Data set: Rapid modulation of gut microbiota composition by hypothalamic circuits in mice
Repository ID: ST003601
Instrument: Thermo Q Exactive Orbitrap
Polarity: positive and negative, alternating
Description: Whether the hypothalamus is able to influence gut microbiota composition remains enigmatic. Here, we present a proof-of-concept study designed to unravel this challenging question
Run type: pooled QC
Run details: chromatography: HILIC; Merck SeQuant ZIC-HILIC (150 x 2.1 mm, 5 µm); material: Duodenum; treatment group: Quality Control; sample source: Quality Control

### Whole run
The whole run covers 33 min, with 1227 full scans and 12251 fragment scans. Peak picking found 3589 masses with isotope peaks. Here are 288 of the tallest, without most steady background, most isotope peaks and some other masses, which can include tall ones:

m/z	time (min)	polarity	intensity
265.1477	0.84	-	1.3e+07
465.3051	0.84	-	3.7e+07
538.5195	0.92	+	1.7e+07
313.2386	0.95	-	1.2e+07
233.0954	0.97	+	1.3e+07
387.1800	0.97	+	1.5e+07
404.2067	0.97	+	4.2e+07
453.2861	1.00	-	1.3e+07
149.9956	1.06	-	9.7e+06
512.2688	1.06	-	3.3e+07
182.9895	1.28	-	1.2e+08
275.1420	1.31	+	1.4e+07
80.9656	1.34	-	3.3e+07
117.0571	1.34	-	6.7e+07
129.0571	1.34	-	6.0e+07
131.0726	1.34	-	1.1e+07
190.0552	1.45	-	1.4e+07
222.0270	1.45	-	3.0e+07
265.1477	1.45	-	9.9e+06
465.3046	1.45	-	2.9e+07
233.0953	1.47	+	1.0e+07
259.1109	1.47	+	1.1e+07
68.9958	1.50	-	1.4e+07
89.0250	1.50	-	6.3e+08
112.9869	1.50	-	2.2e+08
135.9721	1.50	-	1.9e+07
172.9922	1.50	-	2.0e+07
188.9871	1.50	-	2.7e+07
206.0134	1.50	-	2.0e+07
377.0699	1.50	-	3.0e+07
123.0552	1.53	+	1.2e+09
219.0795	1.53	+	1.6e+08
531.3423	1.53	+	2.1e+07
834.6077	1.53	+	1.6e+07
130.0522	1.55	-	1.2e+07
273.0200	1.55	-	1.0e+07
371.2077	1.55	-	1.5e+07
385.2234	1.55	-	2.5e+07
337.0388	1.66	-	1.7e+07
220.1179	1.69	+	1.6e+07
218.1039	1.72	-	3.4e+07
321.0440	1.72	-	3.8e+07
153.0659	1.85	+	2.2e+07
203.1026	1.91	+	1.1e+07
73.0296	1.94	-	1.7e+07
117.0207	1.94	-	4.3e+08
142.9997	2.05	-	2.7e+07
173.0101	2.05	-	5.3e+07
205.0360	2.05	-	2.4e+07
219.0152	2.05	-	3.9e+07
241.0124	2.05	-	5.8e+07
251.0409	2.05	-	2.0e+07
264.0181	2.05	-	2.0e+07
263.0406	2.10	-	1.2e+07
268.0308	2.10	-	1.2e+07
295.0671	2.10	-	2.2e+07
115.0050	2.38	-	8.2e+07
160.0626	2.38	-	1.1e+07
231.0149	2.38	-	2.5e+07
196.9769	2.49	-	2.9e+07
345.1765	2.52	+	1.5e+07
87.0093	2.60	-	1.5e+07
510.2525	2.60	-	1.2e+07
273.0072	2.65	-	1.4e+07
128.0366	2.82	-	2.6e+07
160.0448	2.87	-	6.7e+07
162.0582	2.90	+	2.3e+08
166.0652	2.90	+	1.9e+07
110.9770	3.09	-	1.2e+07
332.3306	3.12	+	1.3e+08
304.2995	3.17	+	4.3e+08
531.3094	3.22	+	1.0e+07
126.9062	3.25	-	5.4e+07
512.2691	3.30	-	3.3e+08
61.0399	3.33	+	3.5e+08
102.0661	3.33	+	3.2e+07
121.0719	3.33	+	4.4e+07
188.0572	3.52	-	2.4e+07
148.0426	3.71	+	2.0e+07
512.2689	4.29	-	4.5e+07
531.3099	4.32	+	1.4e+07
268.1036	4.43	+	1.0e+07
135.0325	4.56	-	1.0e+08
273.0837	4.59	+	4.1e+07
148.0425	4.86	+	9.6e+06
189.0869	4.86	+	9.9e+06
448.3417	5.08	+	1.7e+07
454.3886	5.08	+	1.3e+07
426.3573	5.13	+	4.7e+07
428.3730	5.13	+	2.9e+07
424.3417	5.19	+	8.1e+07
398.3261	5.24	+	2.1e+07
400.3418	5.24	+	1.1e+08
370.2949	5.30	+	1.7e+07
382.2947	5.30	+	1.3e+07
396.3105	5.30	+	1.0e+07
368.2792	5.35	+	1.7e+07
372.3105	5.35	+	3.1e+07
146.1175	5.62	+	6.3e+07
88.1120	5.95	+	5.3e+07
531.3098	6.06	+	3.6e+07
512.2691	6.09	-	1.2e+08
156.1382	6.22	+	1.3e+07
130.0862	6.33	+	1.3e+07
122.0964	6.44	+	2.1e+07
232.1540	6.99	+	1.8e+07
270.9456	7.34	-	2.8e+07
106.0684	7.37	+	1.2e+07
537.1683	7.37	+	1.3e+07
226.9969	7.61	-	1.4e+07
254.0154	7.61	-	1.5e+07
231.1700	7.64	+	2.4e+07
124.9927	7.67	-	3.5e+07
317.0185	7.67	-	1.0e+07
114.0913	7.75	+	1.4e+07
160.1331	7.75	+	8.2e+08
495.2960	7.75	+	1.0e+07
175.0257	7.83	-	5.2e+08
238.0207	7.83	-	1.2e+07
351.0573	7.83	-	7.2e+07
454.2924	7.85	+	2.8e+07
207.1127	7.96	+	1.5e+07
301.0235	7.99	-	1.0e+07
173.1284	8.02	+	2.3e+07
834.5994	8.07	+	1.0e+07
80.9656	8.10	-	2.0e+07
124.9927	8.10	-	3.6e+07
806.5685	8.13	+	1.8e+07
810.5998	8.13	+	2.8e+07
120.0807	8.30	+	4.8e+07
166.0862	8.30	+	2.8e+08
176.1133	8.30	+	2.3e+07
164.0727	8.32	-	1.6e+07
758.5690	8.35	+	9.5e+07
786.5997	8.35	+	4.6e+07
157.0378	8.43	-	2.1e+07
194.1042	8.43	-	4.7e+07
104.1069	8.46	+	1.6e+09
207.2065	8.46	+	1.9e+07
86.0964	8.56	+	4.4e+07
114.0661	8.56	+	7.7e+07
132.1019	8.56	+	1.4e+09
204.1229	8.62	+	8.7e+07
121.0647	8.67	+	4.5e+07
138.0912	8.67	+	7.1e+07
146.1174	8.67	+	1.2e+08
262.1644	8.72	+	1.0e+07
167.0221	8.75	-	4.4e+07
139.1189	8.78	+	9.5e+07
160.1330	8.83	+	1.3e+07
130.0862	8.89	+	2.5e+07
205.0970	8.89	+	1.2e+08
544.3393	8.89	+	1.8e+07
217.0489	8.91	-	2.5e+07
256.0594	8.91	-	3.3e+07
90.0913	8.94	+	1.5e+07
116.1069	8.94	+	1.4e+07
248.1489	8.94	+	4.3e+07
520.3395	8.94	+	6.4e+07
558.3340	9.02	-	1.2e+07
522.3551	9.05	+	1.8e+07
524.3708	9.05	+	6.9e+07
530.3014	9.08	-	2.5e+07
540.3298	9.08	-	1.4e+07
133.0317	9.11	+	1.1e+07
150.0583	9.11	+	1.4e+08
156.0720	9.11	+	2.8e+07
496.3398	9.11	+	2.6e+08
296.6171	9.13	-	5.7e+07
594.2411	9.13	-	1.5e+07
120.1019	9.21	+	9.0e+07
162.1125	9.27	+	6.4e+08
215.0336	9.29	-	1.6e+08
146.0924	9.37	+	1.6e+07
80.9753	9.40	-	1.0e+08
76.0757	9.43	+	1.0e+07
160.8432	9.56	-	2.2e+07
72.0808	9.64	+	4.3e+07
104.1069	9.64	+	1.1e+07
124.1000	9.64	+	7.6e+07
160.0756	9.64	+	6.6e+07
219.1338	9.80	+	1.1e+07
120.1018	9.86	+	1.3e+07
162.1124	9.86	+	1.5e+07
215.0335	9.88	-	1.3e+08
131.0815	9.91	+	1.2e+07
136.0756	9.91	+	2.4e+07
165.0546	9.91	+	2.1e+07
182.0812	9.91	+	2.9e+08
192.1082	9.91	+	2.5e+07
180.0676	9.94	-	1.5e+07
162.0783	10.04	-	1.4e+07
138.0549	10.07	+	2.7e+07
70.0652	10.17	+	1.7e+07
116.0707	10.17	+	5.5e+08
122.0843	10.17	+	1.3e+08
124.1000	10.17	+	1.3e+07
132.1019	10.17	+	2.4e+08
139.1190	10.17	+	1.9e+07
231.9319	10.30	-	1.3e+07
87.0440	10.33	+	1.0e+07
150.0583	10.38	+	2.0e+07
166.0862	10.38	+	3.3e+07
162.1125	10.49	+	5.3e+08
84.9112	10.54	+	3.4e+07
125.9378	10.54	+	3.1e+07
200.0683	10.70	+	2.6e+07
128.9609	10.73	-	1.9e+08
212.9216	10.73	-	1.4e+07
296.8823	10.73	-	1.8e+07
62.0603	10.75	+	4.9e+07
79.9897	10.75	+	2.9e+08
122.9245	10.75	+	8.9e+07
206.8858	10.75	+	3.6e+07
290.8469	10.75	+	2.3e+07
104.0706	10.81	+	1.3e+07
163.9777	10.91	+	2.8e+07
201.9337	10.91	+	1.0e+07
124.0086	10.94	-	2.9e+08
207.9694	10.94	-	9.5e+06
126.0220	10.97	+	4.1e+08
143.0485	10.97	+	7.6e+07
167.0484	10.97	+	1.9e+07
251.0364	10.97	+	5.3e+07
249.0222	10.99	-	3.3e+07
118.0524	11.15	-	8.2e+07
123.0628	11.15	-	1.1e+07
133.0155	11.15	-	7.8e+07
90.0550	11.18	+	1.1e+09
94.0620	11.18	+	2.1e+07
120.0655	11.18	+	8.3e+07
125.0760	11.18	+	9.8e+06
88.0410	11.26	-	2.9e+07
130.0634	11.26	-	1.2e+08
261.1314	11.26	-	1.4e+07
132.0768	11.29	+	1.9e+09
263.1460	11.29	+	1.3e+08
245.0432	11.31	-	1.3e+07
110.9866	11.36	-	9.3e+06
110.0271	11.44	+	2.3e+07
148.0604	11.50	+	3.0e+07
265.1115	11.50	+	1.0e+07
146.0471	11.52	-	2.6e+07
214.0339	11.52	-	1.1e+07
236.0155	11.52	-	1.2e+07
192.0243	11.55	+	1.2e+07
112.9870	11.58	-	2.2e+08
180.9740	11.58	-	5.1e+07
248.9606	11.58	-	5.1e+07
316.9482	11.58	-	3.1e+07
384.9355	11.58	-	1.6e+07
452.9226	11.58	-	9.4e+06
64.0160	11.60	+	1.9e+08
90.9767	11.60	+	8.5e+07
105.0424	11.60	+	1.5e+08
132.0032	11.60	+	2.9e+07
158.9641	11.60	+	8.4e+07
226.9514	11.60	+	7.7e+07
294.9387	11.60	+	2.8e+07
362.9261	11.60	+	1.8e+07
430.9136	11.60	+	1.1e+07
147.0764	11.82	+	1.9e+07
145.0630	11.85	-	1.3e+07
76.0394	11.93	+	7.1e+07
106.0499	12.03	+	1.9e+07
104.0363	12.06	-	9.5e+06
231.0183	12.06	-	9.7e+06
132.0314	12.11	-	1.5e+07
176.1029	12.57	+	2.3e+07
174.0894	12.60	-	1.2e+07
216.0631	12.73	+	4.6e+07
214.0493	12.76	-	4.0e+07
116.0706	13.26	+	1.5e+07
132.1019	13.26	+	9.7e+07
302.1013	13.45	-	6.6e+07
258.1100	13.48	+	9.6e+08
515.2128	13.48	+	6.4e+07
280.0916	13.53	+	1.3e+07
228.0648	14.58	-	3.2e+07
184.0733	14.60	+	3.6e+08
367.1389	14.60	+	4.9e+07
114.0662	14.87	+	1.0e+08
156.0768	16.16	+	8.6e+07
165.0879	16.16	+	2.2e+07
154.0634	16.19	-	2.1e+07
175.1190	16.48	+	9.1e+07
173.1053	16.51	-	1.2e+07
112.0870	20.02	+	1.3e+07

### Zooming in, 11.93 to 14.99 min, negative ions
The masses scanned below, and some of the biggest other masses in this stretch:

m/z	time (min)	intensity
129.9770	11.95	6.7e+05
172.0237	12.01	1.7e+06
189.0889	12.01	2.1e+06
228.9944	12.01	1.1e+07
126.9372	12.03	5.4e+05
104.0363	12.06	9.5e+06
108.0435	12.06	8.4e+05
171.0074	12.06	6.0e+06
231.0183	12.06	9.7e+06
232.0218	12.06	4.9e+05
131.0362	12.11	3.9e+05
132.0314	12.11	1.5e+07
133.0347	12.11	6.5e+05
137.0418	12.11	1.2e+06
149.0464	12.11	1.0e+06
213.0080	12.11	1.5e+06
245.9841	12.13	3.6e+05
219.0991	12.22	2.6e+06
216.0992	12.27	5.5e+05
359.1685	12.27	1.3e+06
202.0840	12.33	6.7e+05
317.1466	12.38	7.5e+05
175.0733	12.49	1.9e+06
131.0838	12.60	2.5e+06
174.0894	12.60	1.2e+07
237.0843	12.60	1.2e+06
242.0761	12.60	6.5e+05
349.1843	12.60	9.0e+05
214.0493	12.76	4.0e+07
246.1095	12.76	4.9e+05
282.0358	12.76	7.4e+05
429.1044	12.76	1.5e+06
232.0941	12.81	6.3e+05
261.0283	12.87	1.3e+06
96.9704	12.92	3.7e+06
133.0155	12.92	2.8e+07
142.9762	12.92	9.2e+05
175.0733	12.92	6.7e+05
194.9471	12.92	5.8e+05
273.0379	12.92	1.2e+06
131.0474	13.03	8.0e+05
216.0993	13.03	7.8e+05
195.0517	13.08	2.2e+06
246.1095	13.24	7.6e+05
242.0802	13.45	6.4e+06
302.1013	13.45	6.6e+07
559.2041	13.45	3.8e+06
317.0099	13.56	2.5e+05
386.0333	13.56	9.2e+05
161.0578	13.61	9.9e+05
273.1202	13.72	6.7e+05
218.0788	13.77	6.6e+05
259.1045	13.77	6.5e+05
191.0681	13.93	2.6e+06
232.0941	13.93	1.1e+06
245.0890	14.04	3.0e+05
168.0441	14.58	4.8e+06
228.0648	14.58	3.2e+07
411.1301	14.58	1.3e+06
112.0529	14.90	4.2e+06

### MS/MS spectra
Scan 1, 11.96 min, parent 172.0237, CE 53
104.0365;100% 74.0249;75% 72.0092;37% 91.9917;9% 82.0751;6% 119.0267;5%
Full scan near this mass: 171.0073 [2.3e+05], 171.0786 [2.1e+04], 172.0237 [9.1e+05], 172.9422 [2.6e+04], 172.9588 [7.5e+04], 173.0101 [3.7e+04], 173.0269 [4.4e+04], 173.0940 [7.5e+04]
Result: By mass alone: 74.0249 C2H4NO2-, 72.0092 C2H2NO2-. Possible markers: 74.0249 (glycinate).

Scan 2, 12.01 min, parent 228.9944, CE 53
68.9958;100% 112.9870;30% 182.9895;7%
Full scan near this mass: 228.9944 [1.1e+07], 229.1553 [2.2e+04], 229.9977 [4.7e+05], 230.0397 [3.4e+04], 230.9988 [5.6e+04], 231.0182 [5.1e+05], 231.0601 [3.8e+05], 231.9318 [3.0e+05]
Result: Best ion formula, uncertain: C4H3F6O4-. Estimated probability 0.84.
Peaks:
182.9895 C3HF6O2- (loss of CH2O2)
68.9958 CF3- (loss of C3H3F3O4)

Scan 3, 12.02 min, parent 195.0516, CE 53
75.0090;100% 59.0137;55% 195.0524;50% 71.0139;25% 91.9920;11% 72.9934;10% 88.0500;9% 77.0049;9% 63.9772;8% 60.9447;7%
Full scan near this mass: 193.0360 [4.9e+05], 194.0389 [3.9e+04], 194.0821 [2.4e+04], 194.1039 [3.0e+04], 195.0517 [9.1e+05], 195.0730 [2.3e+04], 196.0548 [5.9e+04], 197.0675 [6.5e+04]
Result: Composition C6H11O7-; not identified further. Estimated probability 0.92.
Peaks:
195.0524 C6H11O7- precursor
75.0090 C2H3O3- (loss of C4H8O4)
72.9934 C2HO3- (loss of C4H10O4)
71.0139 C3H3O2- (loss of C3H8O5)
59.0137 C2H3O2- (loss of C4H8O5)

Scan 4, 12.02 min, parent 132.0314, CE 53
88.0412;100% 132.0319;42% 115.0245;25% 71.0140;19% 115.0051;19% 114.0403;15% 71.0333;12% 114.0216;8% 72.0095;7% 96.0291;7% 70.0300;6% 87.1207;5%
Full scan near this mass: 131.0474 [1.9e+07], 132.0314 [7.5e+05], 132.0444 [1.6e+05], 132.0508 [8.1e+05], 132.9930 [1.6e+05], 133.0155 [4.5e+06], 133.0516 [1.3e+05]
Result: Precursor loses CO2 to 88.0412. By mass alone: 72.0095 C2H2NO2-, 71.0140 C3H3O2-, 70.0300 C3H4NO-. The spectrum may be mixed.

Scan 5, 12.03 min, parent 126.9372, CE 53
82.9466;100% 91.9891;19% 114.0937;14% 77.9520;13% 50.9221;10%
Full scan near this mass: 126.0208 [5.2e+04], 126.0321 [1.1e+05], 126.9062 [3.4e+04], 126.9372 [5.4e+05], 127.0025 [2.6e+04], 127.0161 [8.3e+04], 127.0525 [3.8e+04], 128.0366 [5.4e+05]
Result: Likely inorganic or metal-containing ion. Estimated probability 0.65.

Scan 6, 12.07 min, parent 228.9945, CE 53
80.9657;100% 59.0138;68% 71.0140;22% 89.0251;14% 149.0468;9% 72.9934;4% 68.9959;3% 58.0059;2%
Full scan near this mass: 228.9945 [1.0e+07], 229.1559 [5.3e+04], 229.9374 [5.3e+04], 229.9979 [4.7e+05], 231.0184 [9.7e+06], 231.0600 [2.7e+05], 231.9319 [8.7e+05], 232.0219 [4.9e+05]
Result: Best ion formula, uncertain: C4H3F6O4-. This scan alone may not settle the call. Much of the strong signal is not assigned to this ion.

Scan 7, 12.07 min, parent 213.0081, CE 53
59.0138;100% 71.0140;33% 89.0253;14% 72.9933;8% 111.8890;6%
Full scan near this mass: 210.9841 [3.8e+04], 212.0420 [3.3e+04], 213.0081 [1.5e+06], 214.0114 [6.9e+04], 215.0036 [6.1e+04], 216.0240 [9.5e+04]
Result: Formula candidates: C6H5N4O3S- 0.20. By mass alone: 72.9933 C2HO3-, 71.0140 C3H3O2-, 59.0138 C2H3O2-.

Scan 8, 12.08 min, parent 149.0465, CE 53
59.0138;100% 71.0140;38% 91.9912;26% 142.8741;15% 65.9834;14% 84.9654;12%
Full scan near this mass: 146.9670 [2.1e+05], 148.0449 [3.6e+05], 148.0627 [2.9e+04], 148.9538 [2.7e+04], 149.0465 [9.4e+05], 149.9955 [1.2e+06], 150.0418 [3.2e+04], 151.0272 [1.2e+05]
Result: Best ion formula, uncertain: C5H9O5-. Estimated probability 0.70.
Peaks:
71.0140 C3H3O2- (loss of C2H6O3)
59.0138 C2H3O2- (loss of C3H6O3)

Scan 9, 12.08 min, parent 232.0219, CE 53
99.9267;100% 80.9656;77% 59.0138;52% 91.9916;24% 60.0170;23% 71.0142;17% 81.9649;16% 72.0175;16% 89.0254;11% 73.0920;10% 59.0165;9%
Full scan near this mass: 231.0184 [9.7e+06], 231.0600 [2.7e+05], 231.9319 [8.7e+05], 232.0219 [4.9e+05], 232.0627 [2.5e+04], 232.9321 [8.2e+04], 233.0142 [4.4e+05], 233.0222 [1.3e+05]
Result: Likely inorganic or metal-containing ion. Estimated probability 0.80. The spectrum may be mixed.

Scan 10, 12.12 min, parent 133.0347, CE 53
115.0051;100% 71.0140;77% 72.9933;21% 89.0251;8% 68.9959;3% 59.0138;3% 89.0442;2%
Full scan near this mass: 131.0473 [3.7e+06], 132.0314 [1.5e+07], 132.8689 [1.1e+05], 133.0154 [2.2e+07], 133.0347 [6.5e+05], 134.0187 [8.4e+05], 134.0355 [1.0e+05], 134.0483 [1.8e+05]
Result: By mass alone: 71.0140 C3H3O2-. The spectrum may be mixed.

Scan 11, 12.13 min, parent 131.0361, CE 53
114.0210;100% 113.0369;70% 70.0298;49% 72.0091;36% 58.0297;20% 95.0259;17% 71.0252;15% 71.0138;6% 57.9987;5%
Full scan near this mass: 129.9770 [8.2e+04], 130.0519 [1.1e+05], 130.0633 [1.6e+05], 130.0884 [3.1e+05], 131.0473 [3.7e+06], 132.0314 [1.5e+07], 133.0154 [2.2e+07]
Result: By mass alone: 71.0138 C3H3O2-, 70.0298 C3H4NO-. The spectrum may be mixed.

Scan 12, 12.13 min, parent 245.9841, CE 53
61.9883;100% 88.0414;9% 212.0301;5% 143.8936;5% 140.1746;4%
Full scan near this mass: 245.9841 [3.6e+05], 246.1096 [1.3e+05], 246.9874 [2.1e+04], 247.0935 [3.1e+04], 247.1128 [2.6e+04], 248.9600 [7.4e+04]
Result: Formula candidates: C4H9NO7PS- 0.28.

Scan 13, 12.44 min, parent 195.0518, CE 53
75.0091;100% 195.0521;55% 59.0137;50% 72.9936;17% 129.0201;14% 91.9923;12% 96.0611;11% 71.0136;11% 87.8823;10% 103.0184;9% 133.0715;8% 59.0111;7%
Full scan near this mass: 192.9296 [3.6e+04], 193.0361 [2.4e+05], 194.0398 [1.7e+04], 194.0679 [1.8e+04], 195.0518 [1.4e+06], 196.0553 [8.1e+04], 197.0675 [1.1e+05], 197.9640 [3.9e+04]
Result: Composition C6H11O7-; not identified further. Estimated probability 0.92.
Peaks:
195.0521 C6H11O7- precursor
129.0201 C5H5O4-
75.0091 C2H3O3- (loss of C4H8O4)
72.9936 C2HO3- (loss of C4H10O4)
71.0136 C3H3O2- (loss of C3H8O5)
59.0137 C2H3O2- (loss of C4H8O5)

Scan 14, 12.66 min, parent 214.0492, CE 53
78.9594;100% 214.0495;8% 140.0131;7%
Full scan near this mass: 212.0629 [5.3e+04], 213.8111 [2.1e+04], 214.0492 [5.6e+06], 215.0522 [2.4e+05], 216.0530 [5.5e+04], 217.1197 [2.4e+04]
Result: [M-H]- of C5H14NO6P, probably glycerol-3-phosphoethanolamine, NCCOP(=O)(O)OCC(O)CO. Estimated probability 0.77. Class: Glycerophospholipids.
Structure candidates for C5H14NO6P [M-H]-, most likely first:
glycerol-3-phosphoethanolamine, NCCOP(=O)(O)OCC(O)CO (0.77)
NCCOP(=O)(O)OC(CO)CO (in silico) (0.03)
none of these (0.20)
Peaks:
214.0495 C5H13NO6P- precursor
78.9594 O3P- metaphosphate

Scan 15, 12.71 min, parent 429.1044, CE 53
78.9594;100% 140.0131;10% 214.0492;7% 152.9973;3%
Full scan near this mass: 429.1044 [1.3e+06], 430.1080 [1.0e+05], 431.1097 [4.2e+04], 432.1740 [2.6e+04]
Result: Elutes with scan 14, and together they fit one molecule, C5H14NO6P, as [M-H]- there and [2M-H]- here. So this ion is probably C10H27N2O12P2-.
Peaks:
214.0492 C5H13NO6P-
78.9594 O3P-

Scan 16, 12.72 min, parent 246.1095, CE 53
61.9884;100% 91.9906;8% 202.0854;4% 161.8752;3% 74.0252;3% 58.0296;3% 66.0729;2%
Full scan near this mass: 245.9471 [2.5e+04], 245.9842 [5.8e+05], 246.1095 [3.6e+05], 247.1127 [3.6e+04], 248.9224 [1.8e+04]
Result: Composition C9H16N3O5-; not identified further. Estimated probability 0.99.

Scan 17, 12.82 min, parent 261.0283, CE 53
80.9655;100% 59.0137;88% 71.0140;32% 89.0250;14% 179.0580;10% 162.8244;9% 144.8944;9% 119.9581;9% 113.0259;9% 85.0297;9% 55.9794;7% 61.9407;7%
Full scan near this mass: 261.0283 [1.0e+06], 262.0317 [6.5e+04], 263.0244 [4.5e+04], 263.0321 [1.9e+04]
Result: Best formula C6H14O9S as [M-H]-; not identified further.
Peaks:
89.0250 C3H5O3- (loss of C3H8O6S)
85.0297 C4H5O2-
80.9655 HO3S- (loss of C6H12O6)
71.0140 C3H3O2-
59.0137 C2H3O2-

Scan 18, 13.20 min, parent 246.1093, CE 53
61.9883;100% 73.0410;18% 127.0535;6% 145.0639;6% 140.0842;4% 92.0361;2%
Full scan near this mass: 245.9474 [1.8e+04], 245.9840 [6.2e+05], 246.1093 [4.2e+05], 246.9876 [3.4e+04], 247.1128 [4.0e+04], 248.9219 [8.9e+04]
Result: Composition C9H16N3O5-; not identified further. Estimated probability 0.98.
Peaks:
73.0410 C2H5N2O- (loss of C7H11NO4)

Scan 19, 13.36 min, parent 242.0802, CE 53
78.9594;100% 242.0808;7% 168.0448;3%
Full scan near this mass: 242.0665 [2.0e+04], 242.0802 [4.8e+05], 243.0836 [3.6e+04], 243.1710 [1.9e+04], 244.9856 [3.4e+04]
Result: Likely formula C7H18NO6P ([M-H]-, ion C7H17NO6P-). Estimated probability 1.00. Class: Organic phosphoric acids and derivatives.
Peaks:
242.0808 C7H17NO6P- precursor
78.9594 O3P- (loss of C7H17NO3)

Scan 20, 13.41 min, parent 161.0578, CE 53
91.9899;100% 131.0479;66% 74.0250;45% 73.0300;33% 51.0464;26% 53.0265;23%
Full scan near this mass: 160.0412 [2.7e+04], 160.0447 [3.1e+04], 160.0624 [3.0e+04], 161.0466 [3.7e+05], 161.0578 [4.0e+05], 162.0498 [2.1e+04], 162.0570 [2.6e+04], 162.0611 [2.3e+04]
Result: Precursor loses CH2O to 131.0479. By mass alone: 74.0250 C2H4NO2-, 73.0300 C3H5O2-. Possible markers: 74.0250 (glycinate).

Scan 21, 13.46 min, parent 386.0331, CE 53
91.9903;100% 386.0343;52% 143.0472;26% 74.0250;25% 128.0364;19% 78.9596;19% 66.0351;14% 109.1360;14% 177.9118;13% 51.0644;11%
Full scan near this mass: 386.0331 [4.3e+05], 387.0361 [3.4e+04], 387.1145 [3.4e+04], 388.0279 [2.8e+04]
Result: By mass alone: 74.0250 C2H4NO2-, 66.0351 C4H4N-. Possible markers: 74.0250 (glycinate).

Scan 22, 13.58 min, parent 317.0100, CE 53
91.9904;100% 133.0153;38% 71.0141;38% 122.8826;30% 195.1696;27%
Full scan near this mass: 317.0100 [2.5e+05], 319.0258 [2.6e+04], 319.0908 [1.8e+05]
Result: Best ion formula, uncertain: C12H11Cl2N2O4-. Estimated probability 0.59.
Peaks:
91.9904 C2H3ClNO-
71.0141 C3H3O2-

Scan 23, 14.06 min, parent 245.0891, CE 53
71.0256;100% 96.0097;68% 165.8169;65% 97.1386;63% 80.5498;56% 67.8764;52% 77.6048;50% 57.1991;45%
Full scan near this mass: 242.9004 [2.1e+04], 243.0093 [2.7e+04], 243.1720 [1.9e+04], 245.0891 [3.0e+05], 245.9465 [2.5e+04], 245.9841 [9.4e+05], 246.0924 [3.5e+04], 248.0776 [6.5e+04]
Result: Best ion formula, uncertain: C8H13N4O5-. Much of the strong signal is not assigned to this ion.

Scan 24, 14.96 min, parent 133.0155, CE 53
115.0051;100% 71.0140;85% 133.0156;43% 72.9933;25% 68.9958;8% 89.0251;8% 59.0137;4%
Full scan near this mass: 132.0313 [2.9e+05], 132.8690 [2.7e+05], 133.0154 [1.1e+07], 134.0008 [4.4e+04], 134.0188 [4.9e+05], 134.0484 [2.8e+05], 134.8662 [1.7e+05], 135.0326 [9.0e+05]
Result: Best ion formula, uncertain: C5HN4O-. This scan alone may not settle the call.

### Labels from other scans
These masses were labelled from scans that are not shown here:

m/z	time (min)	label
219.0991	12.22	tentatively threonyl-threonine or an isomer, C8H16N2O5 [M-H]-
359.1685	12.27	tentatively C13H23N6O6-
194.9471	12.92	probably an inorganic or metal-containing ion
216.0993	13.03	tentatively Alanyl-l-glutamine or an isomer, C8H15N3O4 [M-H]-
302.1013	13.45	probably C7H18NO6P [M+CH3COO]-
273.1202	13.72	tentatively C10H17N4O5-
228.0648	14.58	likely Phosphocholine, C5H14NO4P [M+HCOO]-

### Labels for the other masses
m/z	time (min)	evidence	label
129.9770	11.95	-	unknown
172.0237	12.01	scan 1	unknown
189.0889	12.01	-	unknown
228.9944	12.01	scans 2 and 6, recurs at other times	tentatively C4H3F6O4- (perhaps background, or a peak's tail)
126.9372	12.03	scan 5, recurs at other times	probably an inorganic or metal-containing ion (perhaps background, or a peak's tail)
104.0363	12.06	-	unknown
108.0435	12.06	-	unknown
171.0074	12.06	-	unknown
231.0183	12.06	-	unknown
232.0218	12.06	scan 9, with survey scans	probably an isotope peak of 231.0183
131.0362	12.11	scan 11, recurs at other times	unknown (perhaps background, or a peak's tail)
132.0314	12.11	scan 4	unknown
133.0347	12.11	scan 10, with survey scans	probably an isotope peak of 132.0314
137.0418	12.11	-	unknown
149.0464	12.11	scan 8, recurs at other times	tentatively C5H9O5- (perhaps background, or a peak's tail)
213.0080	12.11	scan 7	unknown
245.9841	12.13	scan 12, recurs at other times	unknown (perhaps background, or a peak's tail)
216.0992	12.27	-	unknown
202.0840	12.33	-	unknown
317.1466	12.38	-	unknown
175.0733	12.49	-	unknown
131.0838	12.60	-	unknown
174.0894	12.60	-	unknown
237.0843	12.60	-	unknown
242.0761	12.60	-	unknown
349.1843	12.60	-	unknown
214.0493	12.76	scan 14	likely glycerol-3-phosphoethanolamine, C5H14NO6P [M-H]-
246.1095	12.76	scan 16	C9H16N3O5-
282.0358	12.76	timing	probably [M-H+HCOONa]- of the molecule that gives 214.0493 (likely glycerol-3-phosphoethanolamine)
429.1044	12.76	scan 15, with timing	probably [2M-H]- of the molecule that gives 214.0493 (likely glycerol-3-phosphoethanolamine)
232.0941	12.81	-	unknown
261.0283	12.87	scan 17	probably C6H14O9S [M-H]-
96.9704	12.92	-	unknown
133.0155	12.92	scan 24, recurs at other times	tentatively C5HN4O- (perhaps background, or a peak's tail)
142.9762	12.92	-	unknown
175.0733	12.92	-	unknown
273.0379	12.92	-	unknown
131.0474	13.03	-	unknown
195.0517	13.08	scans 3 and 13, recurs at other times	C6H11O7- (perhaps background, or a peak's tail)
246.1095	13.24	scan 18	C9H16N3O5-
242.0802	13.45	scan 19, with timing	probably [M-H]- of the molecule that gives 302.1013 (C7H18NO6P)
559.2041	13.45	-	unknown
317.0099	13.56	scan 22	tentatively C12H11Cl2N2O4-
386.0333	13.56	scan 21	unknown
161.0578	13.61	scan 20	unknown
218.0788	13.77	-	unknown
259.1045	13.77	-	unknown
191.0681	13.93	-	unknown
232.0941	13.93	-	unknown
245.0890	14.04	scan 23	tentatively C8H13N4O5- (the spectrum may be mixed)
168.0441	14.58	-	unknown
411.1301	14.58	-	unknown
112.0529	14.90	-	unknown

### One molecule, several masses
- At 12.76 min, 3 masses probably come from one molecule, likely glycerol-3-phosphoethanolamine (C5H14NO6P): 214.0493 [M-H]-, 282.0358 [M-H+HCOONa]- and 429.1044 [2M-H]-.
- At 13.45 min, 2 masses probably come from one molecule, C7H18NO6P: 302.1013 [M+CH3COO]- and 242.0802 [M-H]-.